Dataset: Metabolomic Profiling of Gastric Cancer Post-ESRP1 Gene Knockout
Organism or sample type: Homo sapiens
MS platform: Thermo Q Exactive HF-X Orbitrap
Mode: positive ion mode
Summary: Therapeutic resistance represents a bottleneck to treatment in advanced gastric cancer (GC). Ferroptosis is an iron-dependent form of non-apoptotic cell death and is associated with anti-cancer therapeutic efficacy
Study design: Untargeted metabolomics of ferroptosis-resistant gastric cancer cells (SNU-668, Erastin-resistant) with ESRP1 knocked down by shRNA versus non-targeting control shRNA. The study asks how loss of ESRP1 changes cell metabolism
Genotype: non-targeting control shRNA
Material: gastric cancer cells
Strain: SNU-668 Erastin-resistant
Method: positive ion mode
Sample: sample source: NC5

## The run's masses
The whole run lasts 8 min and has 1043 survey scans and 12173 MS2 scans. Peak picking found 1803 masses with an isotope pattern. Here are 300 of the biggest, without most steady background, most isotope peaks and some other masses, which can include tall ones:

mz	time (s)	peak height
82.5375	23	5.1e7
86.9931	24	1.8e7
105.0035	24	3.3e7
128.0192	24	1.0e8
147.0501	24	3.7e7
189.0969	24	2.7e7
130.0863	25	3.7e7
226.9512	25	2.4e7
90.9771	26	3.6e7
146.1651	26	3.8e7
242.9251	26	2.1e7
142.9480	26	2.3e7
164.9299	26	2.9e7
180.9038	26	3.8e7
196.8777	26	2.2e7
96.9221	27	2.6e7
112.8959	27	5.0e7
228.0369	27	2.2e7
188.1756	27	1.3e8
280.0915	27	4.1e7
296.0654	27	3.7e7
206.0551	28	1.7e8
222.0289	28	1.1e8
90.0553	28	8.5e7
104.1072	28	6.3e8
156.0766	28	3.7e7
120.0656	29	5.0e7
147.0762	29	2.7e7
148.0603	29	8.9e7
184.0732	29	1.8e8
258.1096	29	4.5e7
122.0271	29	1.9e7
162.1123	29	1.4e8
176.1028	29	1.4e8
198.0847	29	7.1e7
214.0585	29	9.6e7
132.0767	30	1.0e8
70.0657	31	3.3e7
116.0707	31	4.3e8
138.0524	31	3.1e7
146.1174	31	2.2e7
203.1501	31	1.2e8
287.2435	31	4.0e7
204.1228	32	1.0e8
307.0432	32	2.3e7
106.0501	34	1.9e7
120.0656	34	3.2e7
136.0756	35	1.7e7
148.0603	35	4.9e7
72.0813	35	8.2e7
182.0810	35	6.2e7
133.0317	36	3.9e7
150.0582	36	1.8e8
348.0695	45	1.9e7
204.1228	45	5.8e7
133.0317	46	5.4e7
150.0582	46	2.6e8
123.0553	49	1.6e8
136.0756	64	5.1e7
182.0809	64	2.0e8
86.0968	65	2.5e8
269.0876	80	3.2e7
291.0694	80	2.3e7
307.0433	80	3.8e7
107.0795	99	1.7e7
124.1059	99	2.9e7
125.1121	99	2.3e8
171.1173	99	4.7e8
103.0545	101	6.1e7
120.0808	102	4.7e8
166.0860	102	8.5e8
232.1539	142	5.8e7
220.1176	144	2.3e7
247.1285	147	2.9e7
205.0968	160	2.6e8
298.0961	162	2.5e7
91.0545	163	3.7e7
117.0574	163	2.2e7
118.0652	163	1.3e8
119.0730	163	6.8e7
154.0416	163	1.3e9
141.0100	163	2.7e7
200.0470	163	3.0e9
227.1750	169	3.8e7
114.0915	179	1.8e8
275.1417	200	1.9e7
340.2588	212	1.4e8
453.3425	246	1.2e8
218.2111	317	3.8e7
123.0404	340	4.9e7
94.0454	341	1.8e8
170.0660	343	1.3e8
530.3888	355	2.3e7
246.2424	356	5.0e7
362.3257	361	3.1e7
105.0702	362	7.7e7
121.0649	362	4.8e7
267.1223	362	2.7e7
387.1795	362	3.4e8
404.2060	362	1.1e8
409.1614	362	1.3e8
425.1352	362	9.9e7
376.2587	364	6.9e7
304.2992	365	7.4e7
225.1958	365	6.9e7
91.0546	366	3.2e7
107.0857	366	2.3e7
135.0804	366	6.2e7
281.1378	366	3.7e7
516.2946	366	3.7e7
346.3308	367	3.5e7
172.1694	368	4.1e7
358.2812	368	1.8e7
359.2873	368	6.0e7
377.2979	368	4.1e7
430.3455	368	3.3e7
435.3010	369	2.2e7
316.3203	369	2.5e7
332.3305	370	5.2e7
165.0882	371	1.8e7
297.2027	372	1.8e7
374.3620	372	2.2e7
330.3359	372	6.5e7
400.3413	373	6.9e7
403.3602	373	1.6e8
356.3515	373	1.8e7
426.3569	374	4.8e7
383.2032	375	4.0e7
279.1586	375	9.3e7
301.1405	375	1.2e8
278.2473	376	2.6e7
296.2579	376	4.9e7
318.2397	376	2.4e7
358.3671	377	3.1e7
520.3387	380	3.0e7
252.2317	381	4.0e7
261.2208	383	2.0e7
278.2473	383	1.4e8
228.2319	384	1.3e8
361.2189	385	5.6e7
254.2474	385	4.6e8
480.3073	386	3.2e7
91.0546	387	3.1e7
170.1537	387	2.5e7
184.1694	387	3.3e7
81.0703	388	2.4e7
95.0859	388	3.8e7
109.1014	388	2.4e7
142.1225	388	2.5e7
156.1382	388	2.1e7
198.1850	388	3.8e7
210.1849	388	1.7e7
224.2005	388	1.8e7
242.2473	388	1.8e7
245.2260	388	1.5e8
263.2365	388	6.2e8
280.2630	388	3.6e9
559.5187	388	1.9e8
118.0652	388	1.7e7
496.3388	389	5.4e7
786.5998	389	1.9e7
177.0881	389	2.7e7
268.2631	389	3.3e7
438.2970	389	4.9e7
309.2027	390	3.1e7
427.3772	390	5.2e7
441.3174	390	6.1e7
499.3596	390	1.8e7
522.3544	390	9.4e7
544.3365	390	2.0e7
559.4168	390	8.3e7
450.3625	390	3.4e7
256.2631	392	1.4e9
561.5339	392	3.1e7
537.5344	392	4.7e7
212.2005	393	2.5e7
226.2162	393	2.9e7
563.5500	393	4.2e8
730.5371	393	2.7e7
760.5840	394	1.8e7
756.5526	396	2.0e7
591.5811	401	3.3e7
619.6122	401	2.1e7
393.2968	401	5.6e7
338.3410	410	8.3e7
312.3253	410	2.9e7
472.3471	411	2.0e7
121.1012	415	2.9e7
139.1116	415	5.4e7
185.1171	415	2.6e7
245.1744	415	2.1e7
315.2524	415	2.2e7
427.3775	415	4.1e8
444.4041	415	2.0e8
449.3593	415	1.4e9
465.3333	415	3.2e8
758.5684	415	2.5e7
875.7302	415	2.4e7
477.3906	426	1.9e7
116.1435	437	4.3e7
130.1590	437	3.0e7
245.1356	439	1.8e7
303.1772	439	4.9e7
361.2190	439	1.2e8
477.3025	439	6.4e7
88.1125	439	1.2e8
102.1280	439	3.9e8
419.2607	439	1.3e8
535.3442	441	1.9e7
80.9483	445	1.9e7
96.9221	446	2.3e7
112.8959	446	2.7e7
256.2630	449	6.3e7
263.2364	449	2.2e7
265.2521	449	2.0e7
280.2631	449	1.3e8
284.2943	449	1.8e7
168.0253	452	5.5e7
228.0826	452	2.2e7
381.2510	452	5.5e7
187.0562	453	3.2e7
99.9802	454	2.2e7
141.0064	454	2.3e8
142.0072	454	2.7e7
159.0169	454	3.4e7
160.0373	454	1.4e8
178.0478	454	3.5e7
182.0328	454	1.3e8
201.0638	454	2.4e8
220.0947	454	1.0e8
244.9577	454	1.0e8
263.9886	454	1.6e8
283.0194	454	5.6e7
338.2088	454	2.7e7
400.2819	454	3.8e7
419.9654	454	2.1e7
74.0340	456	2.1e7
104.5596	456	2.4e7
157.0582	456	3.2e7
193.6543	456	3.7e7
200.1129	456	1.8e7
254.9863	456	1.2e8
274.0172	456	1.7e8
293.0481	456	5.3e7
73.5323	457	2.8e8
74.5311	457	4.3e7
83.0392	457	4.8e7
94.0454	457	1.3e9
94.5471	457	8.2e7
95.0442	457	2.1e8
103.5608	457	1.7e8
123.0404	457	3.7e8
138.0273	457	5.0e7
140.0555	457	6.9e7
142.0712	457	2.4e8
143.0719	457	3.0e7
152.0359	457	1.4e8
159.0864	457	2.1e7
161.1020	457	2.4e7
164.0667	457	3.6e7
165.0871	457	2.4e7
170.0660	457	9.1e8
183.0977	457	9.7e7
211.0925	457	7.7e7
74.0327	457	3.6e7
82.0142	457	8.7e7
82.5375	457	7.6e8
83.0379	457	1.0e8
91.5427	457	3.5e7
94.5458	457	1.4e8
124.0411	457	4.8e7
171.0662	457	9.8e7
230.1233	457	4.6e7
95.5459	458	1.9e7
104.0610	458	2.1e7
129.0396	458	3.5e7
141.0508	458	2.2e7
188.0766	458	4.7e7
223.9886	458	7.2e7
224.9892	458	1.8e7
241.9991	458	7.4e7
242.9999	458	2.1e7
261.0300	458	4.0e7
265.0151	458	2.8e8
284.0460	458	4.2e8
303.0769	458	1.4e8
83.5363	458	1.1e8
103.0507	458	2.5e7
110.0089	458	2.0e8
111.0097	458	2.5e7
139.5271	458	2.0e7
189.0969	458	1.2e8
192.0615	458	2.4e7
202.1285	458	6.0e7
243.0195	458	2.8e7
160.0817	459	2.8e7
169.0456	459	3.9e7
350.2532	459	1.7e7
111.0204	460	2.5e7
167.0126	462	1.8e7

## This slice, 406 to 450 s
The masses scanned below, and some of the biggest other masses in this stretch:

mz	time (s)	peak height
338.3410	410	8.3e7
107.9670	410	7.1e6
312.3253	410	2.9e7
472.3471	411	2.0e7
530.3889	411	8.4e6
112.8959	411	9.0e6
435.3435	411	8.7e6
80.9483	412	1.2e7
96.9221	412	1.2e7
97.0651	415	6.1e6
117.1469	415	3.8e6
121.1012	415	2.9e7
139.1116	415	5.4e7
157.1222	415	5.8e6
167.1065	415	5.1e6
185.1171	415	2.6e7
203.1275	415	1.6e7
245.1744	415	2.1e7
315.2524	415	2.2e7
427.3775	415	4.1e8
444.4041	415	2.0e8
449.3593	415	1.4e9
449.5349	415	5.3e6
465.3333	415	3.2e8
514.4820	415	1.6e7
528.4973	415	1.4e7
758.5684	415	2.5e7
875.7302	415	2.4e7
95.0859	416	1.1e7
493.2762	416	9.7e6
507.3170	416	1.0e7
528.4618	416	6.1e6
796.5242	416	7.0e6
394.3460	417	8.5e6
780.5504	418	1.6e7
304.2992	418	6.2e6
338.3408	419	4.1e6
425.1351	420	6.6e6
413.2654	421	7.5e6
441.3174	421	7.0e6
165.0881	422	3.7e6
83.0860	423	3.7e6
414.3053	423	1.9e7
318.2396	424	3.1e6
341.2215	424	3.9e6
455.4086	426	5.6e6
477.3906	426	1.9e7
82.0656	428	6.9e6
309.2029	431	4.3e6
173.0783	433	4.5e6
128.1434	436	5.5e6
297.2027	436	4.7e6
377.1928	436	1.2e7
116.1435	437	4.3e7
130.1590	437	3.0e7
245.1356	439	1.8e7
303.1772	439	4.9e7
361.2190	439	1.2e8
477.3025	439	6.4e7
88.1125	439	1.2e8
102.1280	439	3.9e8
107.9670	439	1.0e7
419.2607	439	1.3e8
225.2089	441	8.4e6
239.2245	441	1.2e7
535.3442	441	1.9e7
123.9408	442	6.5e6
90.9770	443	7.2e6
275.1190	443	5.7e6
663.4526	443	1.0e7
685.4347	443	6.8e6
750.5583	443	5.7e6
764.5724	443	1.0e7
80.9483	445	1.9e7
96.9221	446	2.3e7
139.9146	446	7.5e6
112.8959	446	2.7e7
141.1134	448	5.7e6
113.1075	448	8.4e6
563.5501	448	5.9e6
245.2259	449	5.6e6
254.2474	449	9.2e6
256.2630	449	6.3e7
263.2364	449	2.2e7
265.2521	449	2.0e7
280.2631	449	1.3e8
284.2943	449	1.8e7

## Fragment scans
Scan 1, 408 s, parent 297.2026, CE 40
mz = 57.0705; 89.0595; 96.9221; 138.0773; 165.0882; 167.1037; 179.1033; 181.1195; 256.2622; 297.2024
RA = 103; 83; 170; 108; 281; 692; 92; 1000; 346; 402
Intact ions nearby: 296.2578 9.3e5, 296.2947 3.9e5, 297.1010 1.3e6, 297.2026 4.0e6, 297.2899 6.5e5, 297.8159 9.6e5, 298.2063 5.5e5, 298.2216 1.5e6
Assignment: By mass alone: 138.0773 C5H8N5+, 89.0595 C4H9O2+.

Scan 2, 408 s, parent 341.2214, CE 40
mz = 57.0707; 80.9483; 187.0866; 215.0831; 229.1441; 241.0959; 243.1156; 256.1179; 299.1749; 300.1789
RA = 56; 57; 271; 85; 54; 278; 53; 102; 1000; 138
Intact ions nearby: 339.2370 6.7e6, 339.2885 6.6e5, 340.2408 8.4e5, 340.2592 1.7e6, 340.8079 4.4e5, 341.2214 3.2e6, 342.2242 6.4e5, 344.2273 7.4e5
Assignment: Mass differences fit C3H6 to 299.1749. Ranked ion formulas (unconfirmed): C21H29N2O2+ 0.32.

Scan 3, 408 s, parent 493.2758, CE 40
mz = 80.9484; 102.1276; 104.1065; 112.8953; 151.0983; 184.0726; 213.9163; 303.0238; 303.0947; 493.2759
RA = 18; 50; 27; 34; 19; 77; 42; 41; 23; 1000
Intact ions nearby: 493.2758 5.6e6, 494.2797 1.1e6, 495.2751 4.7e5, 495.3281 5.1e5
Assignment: By mass alone: 151.0983 C7H11N4+, 104.1065 C5H14NO+, 102.1276 C6H16N+.

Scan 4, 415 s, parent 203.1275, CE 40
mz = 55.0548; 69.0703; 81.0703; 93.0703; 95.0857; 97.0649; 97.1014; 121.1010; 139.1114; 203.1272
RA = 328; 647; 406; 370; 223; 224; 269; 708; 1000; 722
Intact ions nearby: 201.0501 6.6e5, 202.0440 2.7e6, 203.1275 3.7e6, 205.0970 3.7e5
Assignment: C10H18O4, seen as [M+H]+. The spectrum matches Sebacic acid, O=C(O)CCCCCCCCC(=O)O (MSI level 2).
Peak assignments: m/z 55.0548 C4H7+ | m/z 69.0703 C5H9+ | m/z 81.0703 C6H9+ | m/z 93.0703 C7H9+ | m/z 95.0857 C7H11+ | m/z 97.0649 C6H9O+ | m/z 97.1014 C7H13+ | m/z 121.1010 C9H13+ | m/z 139.1114 C9H15O+ (CH2O2 + H2O lost) | m/z 203.1272 precursor

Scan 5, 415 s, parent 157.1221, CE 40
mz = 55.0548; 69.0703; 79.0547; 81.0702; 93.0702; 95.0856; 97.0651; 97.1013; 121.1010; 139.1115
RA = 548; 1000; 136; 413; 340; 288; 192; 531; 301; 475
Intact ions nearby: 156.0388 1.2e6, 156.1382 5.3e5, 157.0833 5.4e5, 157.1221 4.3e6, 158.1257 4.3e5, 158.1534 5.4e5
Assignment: Tentatively Delta-nonalactone, CCCCC1CCCC(=O)O1 or a related isomer (C9H16O2, [M+H]+).
Ranked candidates for C9H16O2 [M+H]+: Delta-nonalactone, CCCCC1CCCC(=O)O1: 0.28 | -Nonanolactone, CCCCCC1CCC(=O)O1: 0.14 | 3-Methyl-4-octanolide, CCCCC1OC(=O)CC1C: 0.05 | 4-Hydroxynonenal, CCCCCC(O)C=CC=O: 0.03 | something else: 0.50
Peak assignments: m/z 55.0548 C4H7+ | m/z 69.0703 C5H9+ (C4H8O2 lost) | m/z 79.0547 C6H7+ | m/z 81.0702 C6H9+ (C3H8O2 lost) | m/z 93.0702 C7H9+ | m/z 95.0856 C7H11+ (C2H6O2 lost) | m/z 97.0651 C6H9O+ (C3H8O lost) | m/z 97.1013 C7H13+ (C2H4O2 lost) | m/z 121.1010 C9H13+ (2 H2O lost) | m/z 139.1115 C9H15O+ (H2O lost)

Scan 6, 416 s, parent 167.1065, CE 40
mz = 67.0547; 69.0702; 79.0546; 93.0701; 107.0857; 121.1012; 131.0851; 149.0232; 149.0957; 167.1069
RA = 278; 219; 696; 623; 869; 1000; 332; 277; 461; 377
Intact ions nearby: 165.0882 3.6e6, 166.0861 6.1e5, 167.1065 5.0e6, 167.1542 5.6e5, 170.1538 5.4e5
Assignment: Elutes with scan 4, and the two masses fit one molecule, C10H18O4, as [M+H]+ there and [M+H-2H2O]+ here. That would make the ion C10H15O2+.
Peak assignments: m/z 67.0547 C5H7+ | m/z 69.0702 C5H9+ (C5H6O2 lost) | m/z 79.0546 C6H7+ (C4H8O2 lost) | m/z 93.0701 C7H9+ (C3H6O2 lost) | m/z 107.0857 C8H11+ (C2H4O2 lost) | m/z 121.1012 C9H13+ (CH2O2 lost) | m/z 131.0851 C10H11+ (2 H2O lost) | m/z 149.0957 C10H13O+ (H2O lost) | m/z 167.1069 precursor

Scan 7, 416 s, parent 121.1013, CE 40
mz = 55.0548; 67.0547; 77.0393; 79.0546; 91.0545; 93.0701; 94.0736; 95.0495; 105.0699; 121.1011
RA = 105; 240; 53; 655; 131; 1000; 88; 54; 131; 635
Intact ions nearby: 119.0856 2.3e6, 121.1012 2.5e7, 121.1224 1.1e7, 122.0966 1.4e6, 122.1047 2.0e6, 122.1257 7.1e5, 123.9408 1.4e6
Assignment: Comes out with scan 4, which has this ion among its fragments, so it may be a piece broken off in the ion source. Going by this scan only: Composition C9H13+; not identified further. May be an in-source fragment.
Peak assignments: m/z 55.0548 C4H7+ (C5H6 lost) | m/z 67.0547 C5H7+ (C4H6 lost) | m/z 77.0393 C6H5+ (C3H8 lost) | m/z 79.0546 C6H7+ (C3H6 lost) | m/z 91.0545 C7H7+ (C2H6 lost) | m/z 93.0701 C7H9+ (C2H4 lost) | m/z 105.0699 C8H9+ (CH4 lost) | m/z 121.1011 precursor

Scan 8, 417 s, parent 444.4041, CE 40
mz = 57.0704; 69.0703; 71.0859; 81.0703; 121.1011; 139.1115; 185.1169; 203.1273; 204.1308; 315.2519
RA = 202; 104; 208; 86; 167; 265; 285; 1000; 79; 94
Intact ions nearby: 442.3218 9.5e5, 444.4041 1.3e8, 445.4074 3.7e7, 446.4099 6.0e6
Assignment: Composition C26H54NO4+; not identified further. Class: Fatty Acyls.
Peak assignments: m/z 57.0704 C4H9+ | m/z 69.0703 C5H9+ | m/z 71.0859 C5H11+ | m/z 81.0703 C6H9+ | m/z 121.1011 C9H13+ | m/z 139.1115 C9H15O+ | m/z 185.1169 C10H17O3+ | m/z 203.1273 C10H19O4+

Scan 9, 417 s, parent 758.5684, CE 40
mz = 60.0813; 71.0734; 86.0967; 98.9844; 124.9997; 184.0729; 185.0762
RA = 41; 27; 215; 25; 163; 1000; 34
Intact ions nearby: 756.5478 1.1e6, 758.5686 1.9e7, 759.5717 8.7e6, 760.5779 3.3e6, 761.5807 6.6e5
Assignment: [M+H]+ of PC 34:2, C42H80NO8P (rule-based lipid annotation).
Peak assignments: m/z 60.0813 C3H10N+ | m/z 86.0967 C5H12N+ | m/z 124.9997 C2H6O4P+ | m/z 184.0729 C5H15NO4P+

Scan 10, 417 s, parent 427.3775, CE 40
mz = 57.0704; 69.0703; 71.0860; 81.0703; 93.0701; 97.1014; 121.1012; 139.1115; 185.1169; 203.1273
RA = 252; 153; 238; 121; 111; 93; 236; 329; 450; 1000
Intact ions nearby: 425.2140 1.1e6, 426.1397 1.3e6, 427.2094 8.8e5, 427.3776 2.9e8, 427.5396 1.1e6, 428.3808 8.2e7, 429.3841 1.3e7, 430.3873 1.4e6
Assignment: Elutes with scan 8, and the two masses fit one molecule, C26H50O4, as [M+NH4]+ there and [M+H]+ here. That would make the ion C26H51O4+.
Ranked candidates for C26H50O4 [M+H]+: bis (2ethylhexyl) sebacate, CCCCC(CC)COC(=O)CCCCCCCCC(=O)OCC(CC)CCCC: 0.11 | Dioctyl sebacate, CCCCCCCCOC(=O)CCCCCCCCC(=O)OCCCCCCCC: 0.08 | something else: 0.81
Peak assignments: m/z 57.0704 C4H9+ | m/z 69.0703 C5H9+ | m/z 71.0860 C5H11+ | m/z 81.0703 C6H9+ | m/z 93.0701 C7H9+ | m/z 97.1014 C7H13+ | m/z 121.1012 C9H13+ | m/z 139.1115 C9H15O+ | m/z 185.1169 C10H17O3+ | m/z 203.1273 C10H19O4+

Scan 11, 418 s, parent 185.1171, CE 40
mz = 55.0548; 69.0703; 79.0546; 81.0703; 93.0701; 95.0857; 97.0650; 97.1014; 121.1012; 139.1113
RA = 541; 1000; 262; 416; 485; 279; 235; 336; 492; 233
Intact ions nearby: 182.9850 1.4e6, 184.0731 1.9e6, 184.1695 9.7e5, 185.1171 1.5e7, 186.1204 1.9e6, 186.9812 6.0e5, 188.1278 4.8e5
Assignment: Appears at about the same time as scan 4, and together they fit one molecule, C10H18O4, as [M+H]+ there and [M+H-H2O]+ here. That would make the ion C10H17O3+.
Peak assignments: m/z 55.0548 C4H7+ | m/z 69.0703 C5H9+ | m/z 79.0546 C6H7+ | m/z 81.0703 C6H9+ | m/z 93.0701 C7H9+ (C3H8O3 lost) | m/z 95.0857 C7H11+ (C3H6O3 lost) | m/z 97.0650 C6H9O+ (C4H8O2 lost) | m/z 97.1014 C7H13+ (C3H4O3 lost) | m/z 121.1012 C9H13+ (CH2O2 + H2O lost) | m/z 139.1113 C9H15O+ (CH2O2 lost)

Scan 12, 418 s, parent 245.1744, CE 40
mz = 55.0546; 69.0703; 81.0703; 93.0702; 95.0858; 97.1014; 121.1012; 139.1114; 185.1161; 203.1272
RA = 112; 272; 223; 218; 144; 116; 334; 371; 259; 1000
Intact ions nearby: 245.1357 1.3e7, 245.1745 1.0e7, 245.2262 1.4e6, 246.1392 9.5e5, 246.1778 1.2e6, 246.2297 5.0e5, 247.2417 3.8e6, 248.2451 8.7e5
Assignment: Likely formula C13H24O4 ([M+H]+, ion C13H25O4+).
Peak assignments: m/z 55.0546 C4H7+ | m/z 69.0703 C5H9+ | m/z 81.0703 C6H9+ | m/z 93.0702 C7H9+ | m/z 95.0858 C7H11+ | m/z 97.1014 C7H13+ | m/z 121.1012 C9H13+ | m/z 139.1114 C9H15O+ | m/z 203.1272 C10H19O4+ (C3H6 lost)

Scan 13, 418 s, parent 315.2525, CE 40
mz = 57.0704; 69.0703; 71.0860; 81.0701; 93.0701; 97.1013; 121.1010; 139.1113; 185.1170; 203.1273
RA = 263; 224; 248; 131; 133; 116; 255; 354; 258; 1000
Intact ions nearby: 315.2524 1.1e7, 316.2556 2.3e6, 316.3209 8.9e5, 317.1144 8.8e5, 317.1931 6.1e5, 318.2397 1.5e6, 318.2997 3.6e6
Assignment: Likely formula C18H34O4 ([M+H]+, ion C18H35O4+).
Ranked candidates for C18H34O4 [M+H]+: 10-(2-ethylhexoxy)-10-oxodecanoic acid, CCCCC(CC)COC(=O)CCCCCCCCC(=O)O: 0.13 | Dibutyl sebacate, CCCCOC(=O)CCCCCCCCC(=O)OCCCC: 0.10 | 10-octoxy-10-oxodecanoic acid, CCCCCCCCOC(=O)CCCCCCCCC(=O)O: 0.05 | something else: 0.72
Peak assignments: m/z 57.0704 C4H9+ | m/z 69.0703 C5H9+ | m/z 71.0860 C5H11+ | m/z 81.0701 C6H9+ | m/z 93.0701 C7H9+ | m/z 97.1013 C7H13+ | m/z 121.1010 C9H13+ | m/z 139.1113 C9H15O+ | m/z 185.1170 C10H17O3+ | m/z 203.1273 C10H19O4+

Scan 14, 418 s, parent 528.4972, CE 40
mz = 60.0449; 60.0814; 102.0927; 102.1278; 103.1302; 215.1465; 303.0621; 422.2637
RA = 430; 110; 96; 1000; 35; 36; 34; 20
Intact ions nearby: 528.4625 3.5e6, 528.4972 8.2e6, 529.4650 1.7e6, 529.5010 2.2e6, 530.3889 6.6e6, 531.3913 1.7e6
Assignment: By mass alone: 102.1278 C6H16N+, 60.0449 C2H6NO+. Ranked ion formulas (unconfirmed): C32H66NO4+ 0.90.

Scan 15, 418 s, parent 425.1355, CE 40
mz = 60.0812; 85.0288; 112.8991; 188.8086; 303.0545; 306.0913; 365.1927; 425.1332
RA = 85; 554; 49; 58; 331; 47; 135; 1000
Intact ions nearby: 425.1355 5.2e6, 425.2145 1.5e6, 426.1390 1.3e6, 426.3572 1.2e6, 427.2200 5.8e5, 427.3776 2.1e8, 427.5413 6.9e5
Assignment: By mass alone: 85.0288 C4H5O2+, 60.0812 C3H10N+.

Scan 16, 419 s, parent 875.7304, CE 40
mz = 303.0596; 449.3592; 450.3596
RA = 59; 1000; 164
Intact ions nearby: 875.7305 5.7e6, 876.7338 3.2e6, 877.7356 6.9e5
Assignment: Appears at about the same time as scan 10, and the two masses fit one molecule, C26H50O4, as [M+H]+ there and [2M+Na]+ here. The ion is then C52H100NaO8+.
Peak assignments: m/z 449.3592 C26H50NaO4+

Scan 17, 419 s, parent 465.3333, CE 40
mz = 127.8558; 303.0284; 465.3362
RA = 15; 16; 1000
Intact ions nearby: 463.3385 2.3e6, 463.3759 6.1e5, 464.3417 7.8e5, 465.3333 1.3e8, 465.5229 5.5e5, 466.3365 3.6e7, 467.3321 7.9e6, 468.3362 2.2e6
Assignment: Appears at about the same time as scan 10, and the two masses fit one molecule, C26H50O4, as [M+H]+ there and [M+K]+ here. That would make the ion C26H50KO4+.

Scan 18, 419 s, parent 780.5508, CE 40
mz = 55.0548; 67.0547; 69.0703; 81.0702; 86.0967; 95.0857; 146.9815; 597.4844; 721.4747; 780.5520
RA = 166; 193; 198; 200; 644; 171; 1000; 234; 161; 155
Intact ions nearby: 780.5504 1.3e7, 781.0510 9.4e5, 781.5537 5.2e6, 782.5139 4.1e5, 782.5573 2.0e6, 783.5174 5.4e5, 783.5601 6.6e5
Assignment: Appears at about the same time as scan 9, and the two masses fit one molecule, C42H80NO8P, as [M+H]+ there and [M+Na]+ here. That would make the ion C42H80NNaO8P+.
Peak assignments: m/z 55.0548 C4H7+ | m/z 67.0547 C5H7+ | m/z 69.0703 C5H9+ | m/z 81.0702 C6H9+ | m/z 86.0967 C5H12N+ | m/z 95.0857 C7H11+ | m/z 146.9815 C2H5NaO4P+ | m/z 780.5520 precursor

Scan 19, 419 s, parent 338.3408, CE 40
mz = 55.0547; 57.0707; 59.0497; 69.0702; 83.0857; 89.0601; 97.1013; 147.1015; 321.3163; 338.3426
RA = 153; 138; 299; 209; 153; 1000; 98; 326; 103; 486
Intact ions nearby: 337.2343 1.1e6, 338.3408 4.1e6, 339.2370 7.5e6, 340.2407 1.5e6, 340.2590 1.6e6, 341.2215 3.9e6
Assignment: Composition C22H44NO+; not identified further.

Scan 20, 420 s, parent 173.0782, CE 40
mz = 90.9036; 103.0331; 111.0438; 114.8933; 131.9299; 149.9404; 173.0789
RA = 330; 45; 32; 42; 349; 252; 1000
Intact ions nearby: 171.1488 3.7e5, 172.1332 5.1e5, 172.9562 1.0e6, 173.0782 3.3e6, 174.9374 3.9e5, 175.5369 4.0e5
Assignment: Likely inorganic or metal-containing ion.

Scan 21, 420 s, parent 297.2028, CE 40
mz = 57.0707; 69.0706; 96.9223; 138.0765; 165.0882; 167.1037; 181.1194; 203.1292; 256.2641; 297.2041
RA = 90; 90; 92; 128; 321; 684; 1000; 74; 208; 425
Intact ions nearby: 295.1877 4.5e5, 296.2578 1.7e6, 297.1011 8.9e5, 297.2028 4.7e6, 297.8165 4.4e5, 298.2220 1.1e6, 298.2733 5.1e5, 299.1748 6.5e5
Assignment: Not annotated.

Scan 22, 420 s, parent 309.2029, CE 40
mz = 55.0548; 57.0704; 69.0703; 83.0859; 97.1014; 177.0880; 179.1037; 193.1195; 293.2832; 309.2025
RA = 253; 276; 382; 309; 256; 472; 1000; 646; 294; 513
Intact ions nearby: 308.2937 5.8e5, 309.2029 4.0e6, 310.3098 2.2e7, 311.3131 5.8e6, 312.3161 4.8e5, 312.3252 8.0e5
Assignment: By mass alone: 97.1014 C7H13+, 83.0859 C6H11+, 69.0703 C5H9+, 57.0704 C4H9+, 55.0548 C4H7+.

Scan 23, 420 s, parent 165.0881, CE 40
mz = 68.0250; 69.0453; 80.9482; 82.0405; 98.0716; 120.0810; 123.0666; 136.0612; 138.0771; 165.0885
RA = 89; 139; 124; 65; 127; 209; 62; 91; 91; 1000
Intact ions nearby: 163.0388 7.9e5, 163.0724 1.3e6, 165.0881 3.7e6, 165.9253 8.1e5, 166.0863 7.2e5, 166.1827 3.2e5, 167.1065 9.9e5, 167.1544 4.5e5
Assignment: Ion formula probably C6H9N6+. The call may need more than this one scan.
Peak assignments: m/z 69.0453 C3H5N2+ (C3H4N4 lost) | m/z 82.0405 C3H4N3+ (C3H5N3 lost) | m/z 98.0716 C4H8N3+ (C2HN3 lost) | m/z 123.0666 C5H7N4+ (CH2N2 lost) | m/z 136.0612 C5H6N5+ (CH3N lost) | m/z 138.0771 C5H8N5+ (HCN lost) | m/z 165.0885 precursor

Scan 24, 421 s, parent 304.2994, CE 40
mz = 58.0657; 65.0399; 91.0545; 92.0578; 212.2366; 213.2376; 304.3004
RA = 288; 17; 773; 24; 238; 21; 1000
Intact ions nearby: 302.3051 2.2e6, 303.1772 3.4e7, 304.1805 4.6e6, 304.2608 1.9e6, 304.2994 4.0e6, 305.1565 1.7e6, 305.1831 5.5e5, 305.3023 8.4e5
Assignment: Tentatively Benzododecinium, CCCCCCCCCCCC[N+](C)(C)Cc1ccccc1 or a related isomer (C21H38N, [M]+). The spectrum may be mixed.
Peak assignments: m/z 58.0657 C3H8N+ | m/z 91.0545 C7H7+ | m/z 212.2366 C14H30N+ (C7H8 lost) | m/z 304.3004 precursor

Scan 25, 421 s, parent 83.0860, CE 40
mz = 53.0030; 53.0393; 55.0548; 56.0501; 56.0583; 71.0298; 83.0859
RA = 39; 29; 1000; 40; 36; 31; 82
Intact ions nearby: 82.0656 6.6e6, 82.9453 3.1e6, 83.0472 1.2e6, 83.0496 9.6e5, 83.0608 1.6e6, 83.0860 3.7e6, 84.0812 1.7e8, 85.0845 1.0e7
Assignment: Mass differences fit C2H4 to 55.0548. By mass alone: 55.0548 C4H7+. The spectrum may be mixed.

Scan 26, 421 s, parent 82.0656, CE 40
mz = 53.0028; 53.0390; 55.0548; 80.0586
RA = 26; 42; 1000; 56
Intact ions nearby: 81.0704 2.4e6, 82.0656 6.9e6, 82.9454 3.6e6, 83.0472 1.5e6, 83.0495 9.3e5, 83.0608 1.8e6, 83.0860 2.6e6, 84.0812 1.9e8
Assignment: Ion formula probably C5H8N+.
Peak assignments: m/z 53.0390 C4H5+ (CH3N lost) | m/z 55.0548 C4H7+ (HCN lost)

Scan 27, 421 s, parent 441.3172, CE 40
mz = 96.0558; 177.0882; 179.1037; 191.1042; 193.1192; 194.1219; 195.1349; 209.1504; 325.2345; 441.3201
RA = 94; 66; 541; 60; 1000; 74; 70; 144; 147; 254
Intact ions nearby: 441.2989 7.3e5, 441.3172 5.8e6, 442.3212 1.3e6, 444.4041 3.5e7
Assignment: By mass alone: 96.0558 C4H6N3+. Ranked ion formulas (unconfirmed): C21H41N6O4+ 0.17.

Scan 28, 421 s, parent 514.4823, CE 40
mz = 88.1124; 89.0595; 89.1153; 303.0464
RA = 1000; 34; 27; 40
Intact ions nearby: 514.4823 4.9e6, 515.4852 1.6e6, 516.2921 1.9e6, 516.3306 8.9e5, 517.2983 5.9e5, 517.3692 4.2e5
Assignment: Ion formula probably C31H64NO4+. A better scan would help confirm this.

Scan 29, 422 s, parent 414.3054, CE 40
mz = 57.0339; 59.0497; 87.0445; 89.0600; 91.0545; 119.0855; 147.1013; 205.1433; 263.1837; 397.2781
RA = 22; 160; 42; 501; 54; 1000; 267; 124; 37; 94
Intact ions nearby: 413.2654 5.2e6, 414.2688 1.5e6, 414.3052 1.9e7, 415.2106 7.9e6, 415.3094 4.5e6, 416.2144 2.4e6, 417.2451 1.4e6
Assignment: Likely formula C19H40O8 ([M+NH4]+, ion C19H44NO8+).
Peak assignments: m/z 59.0497 C3H7O+ | m/z 87.0445 C4H7O2+ | m/z 89.0600 C4H9O2+ | m/z 91.0545 C7H7+ | m/z 119.0855 C9H11+ | m/z 147.1013 C7H15O3+ | m/z 205.1433 C10H21O4+

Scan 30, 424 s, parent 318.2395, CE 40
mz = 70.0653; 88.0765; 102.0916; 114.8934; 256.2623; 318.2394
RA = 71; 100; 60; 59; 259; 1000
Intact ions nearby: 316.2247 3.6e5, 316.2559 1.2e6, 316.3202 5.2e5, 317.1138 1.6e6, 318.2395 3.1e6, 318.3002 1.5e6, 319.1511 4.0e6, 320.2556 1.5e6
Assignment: By mass alone: 102.0916 C5H12NO+, 70.0653 C4H8N+.

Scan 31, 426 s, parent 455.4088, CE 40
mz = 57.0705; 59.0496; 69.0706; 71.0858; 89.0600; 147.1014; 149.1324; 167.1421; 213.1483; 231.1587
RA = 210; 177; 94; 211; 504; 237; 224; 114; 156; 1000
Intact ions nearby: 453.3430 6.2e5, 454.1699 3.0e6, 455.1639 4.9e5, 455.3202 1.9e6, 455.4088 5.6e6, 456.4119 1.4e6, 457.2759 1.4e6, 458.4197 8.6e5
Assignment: Likely formula C28H54O4 ([M+H]+, ion C28H55O4+). Class: Fatty Acyls.
Ranked candidates for C28H54O4 [M+H]+: bis(2-ethylhexyl) dodecanedioate, CCCCC(CC)COC(=O)CCCCCCCCCCC(=O)OCC(CC)CCCC: 0.15 | 12-hexadecoxy-12-oxododecanoic acid, CCCCCCCCCCCCCCCCOC(=O)CCCCCCCCCCC(=O)O: 0.04 | something else: 0.81
Peak assignments: m/z 57.0705 C4H9+ | m/z 59.0496 C3H7O+ | m/z 69.0706 C5H9+ | m/z 71.0858 C5H11+ | m/z 147.1014 C7H15O3+ | m/z 149.1324 C11H17+ | m/z 213.1483 C12H21O3+ | m/z 231.1587 C12H23O4+

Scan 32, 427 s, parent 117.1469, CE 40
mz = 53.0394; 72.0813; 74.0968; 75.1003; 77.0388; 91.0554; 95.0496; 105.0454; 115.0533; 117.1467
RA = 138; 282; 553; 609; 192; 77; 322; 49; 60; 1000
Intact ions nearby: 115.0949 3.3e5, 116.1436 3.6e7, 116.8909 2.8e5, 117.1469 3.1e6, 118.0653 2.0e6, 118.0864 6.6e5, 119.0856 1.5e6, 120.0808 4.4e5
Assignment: Ion formula probably C7H18N+. What was isolated is the M+1 isotope of that ion.

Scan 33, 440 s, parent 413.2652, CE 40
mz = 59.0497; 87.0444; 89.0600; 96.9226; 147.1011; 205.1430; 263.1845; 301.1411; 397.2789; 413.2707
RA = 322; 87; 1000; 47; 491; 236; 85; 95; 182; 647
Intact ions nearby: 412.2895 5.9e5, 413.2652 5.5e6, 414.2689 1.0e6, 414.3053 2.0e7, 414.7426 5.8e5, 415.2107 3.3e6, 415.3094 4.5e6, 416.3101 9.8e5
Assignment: By mass alone: 89.0600 C4H9O2+, 87.0444 C4H7O2+, 59.0497 C3H7O+.

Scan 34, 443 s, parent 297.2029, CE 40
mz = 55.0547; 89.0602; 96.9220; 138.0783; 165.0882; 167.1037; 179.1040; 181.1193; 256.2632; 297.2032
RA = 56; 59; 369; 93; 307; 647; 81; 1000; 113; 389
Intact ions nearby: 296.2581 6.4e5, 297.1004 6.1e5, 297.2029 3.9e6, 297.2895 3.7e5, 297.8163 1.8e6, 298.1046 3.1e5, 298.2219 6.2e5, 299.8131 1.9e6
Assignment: By mass alone: 89.0602 C4H9O2+, 55.0547 C4H7+.

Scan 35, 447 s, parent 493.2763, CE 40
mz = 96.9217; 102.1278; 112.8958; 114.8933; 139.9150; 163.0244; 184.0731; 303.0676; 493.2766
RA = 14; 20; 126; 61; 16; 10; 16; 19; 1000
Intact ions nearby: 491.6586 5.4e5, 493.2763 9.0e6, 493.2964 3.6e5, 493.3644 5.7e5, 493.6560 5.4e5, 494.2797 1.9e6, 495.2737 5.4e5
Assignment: Composition C22H46KO9+; not identified further. This ion alone may not settle the call.

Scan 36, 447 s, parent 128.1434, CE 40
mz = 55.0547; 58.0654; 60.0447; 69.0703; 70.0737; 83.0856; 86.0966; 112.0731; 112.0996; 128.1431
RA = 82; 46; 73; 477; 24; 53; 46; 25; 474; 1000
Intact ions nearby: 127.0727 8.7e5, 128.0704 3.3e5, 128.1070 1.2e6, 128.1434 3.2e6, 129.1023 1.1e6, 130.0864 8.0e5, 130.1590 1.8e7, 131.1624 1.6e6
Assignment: Composition C8H18N+; not identified further.
Peak assignments: m/z 55.0547 C4H7+ (C4H11N lost) | m/z 58.0654 C3H8N+ (C5H10 lost) | m/z 69.0703 C5H9+ (C3H9N lost) | m/z 83.0856 C6H11+ (C2H7N lost) | m/z 86.0966 C5H12N+ (C3H6 lost) | m/z 128.1431 precursor

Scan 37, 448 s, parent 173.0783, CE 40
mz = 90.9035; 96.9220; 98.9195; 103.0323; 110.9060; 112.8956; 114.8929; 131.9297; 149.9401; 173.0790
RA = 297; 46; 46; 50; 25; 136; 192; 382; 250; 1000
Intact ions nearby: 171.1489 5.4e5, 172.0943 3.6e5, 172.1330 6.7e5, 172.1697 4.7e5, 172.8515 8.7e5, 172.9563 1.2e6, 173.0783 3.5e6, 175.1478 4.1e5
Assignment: Likely inorganic or metal-containing ion.

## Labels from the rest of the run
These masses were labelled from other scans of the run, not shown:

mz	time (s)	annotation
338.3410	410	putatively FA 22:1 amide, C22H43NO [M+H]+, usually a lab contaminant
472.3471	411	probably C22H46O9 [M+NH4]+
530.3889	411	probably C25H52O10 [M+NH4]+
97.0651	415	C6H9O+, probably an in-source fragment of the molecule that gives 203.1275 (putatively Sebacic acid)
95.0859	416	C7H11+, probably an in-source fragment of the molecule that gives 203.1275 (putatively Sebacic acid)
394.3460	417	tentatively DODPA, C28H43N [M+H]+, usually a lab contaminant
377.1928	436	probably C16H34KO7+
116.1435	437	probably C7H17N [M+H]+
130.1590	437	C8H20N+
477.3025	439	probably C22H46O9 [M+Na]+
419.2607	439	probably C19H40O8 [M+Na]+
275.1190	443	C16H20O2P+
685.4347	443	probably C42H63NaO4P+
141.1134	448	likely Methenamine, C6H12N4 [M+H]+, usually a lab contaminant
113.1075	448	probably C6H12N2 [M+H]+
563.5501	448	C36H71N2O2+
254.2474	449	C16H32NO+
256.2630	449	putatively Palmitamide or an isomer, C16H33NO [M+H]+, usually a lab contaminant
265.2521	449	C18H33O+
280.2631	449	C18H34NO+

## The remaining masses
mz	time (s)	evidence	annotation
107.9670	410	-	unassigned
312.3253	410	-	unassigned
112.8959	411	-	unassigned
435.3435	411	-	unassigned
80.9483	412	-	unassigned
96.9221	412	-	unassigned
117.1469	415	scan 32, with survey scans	probably an isotope peak of 116.1435
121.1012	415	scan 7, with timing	C9H13+, probably an in-source fragment of the molecule that gives 203.1275 (putatively Sebacic acid)
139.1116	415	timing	probably [M+H-H2O]+ of the molecule that gives 157.1222 (tentatively Delta-nonalactone or an isomer)
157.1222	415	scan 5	tentatively Delta-nonalactone or an isomer, C9H16O2 [M+H]+
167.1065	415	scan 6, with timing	probably [M+H-2H2O]+ of the molecule that gives 203.1275 (putatively Sebacic acid)
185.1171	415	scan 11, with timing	probably [M+H-H2O]+ of the molecule that gives 203.1275 (putatively Sebacic acid)
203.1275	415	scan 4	putatively Sebacic acid, C10H18O4 [M+H]+
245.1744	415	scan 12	probably C13H24O4 [M+H]+
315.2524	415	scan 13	probably C18H34O4 [M+H]+
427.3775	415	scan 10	probably C26H50O4 [M+H]+
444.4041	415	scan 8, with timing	probably [M+NH4]+ of the molecule that gives 427.3775 (C26H50O4)
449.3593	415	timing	probably [M+Na]+ of the molecule that gives 427.3775 (C26H50O4)
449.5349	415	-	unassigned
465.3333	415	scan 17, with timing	probably [M+K]+ of the molecule that gives 427.3775 (C26H50O4)
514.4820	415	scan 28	tentatively C31H64NO4+
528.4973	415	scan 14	unassigned
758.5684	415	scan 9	PC 34:2, C42H80NO8P [M+H]+
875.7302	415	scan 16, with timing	probably [2M+Na]+ of the molecule that gives 427.3775 (C26H50O4)
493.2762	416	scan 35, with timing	probably [M+K]+ of the molecule that gives 472.3471 (C22H46O9)
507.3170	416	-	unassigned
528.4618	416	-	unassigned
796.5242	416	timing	probably [M+K]+ of the molecule that gives 758.5684 (PC 34:2)
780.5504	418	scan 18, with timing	probably [M+Na]+ of the molecule that gives 758.5684 (PC 34:2)
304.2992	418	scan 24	tentatively Benzododecinium or an isomer, C21H38N [M]+ (the spectrum may be mixed), usually a lab contaminant
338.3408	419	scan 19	probably C22H44NO+
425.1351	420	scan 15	unassigned
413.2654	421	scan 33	unassigned
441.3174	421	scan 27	unassigned
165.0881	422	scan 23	tentatively C6H9N6+
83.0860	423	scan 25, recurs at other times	unassigned (perhaps background, or a peak's tail)
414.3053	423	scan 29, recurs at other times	probably C19H40O8 [M+NH4]+ (perhaps background, or a peak's tail)
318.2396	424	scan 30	unassigned
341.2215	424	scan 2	unassigned
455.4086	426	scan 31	probably C28H54O4 [M+H]+
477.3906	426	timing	probably [M+Na]+ of the molecule that gives 455.4086 (C28H54O4)
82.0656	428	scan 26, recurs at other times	tentatively C5H8N+ (perhaps background, or a peak's tail)
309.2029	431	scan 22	unassigned
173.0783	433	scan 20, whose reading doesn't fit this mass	unassigned
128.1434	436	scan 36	C8H18N+
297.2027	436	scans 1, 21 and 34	unassigned
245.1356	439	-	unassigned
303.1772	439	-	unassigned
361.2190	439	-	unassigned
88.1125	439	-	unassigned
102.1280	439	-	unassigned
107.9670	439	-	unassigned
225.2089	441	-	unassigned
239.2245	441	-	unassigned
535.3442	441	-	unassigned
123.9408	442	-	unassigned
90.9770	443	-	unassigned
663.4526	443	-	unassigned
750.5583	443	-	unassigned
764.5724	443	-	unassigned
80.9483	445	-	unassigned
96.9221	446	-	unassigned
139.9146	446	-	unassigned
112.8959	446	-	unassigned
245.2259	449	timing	probably [M+H-H2O]+ of the molecule that gives 280.2631 (C18H30O)
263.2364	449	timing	probably [M+H]+ of the molecule that gives 280.2631 (C18H30O)
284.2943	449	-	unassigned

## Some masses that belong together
- At 411 s, 2 masses probably come from one molecule, C22H46O9: 472.3471 [M+NH4]+ and 493.2762 [M+K]+.
- At 415 s, 3 masses probably come from one molecule, PC 34:2 (C42H80NO8P): 758.5684 [M+H]+, 780.5504 [M+Na]+ and 796.5242 [M+K]+.
- At 415 s, 6 masses probably come from one molecule, putatively Sebacic acid (C10H18O4): 203.1275 [M+H]+, 185.1171 [M+H-H2O]+, 167.1065 [M+H-2H2O]+, 95.0859 fragment, 97.0651 fragment and 121.1012 fragment.
- At 415 s, 2 masses probably come from one molecule, tentatively Delta-nonalactone or an isomer (C9H16O2): 157.1222 [M+H]+ and 139.1116 [M+H-H2O]+.
- At 415 s, 5 masses probably come from one molecule, C26H50O4: 427.3775 [M+H]+, 449.3593 [M+Na]+, 444.4041 [M+NH4]+, 465.3333 [M+K]+ and 875.7302 [2M+Na]+.
- At 426 s, 2 masses probably come from one molecule, C28H54O4: 455.4086 [M+H]+ and 477.3906 [M+Na]+.
- At 449 s, 3 masses probably come from one molecule, C18H30O: 280.2631 [M+NH4]+, 263.2364 [M+H]+ and 245.2259 [M+H-H2O]+.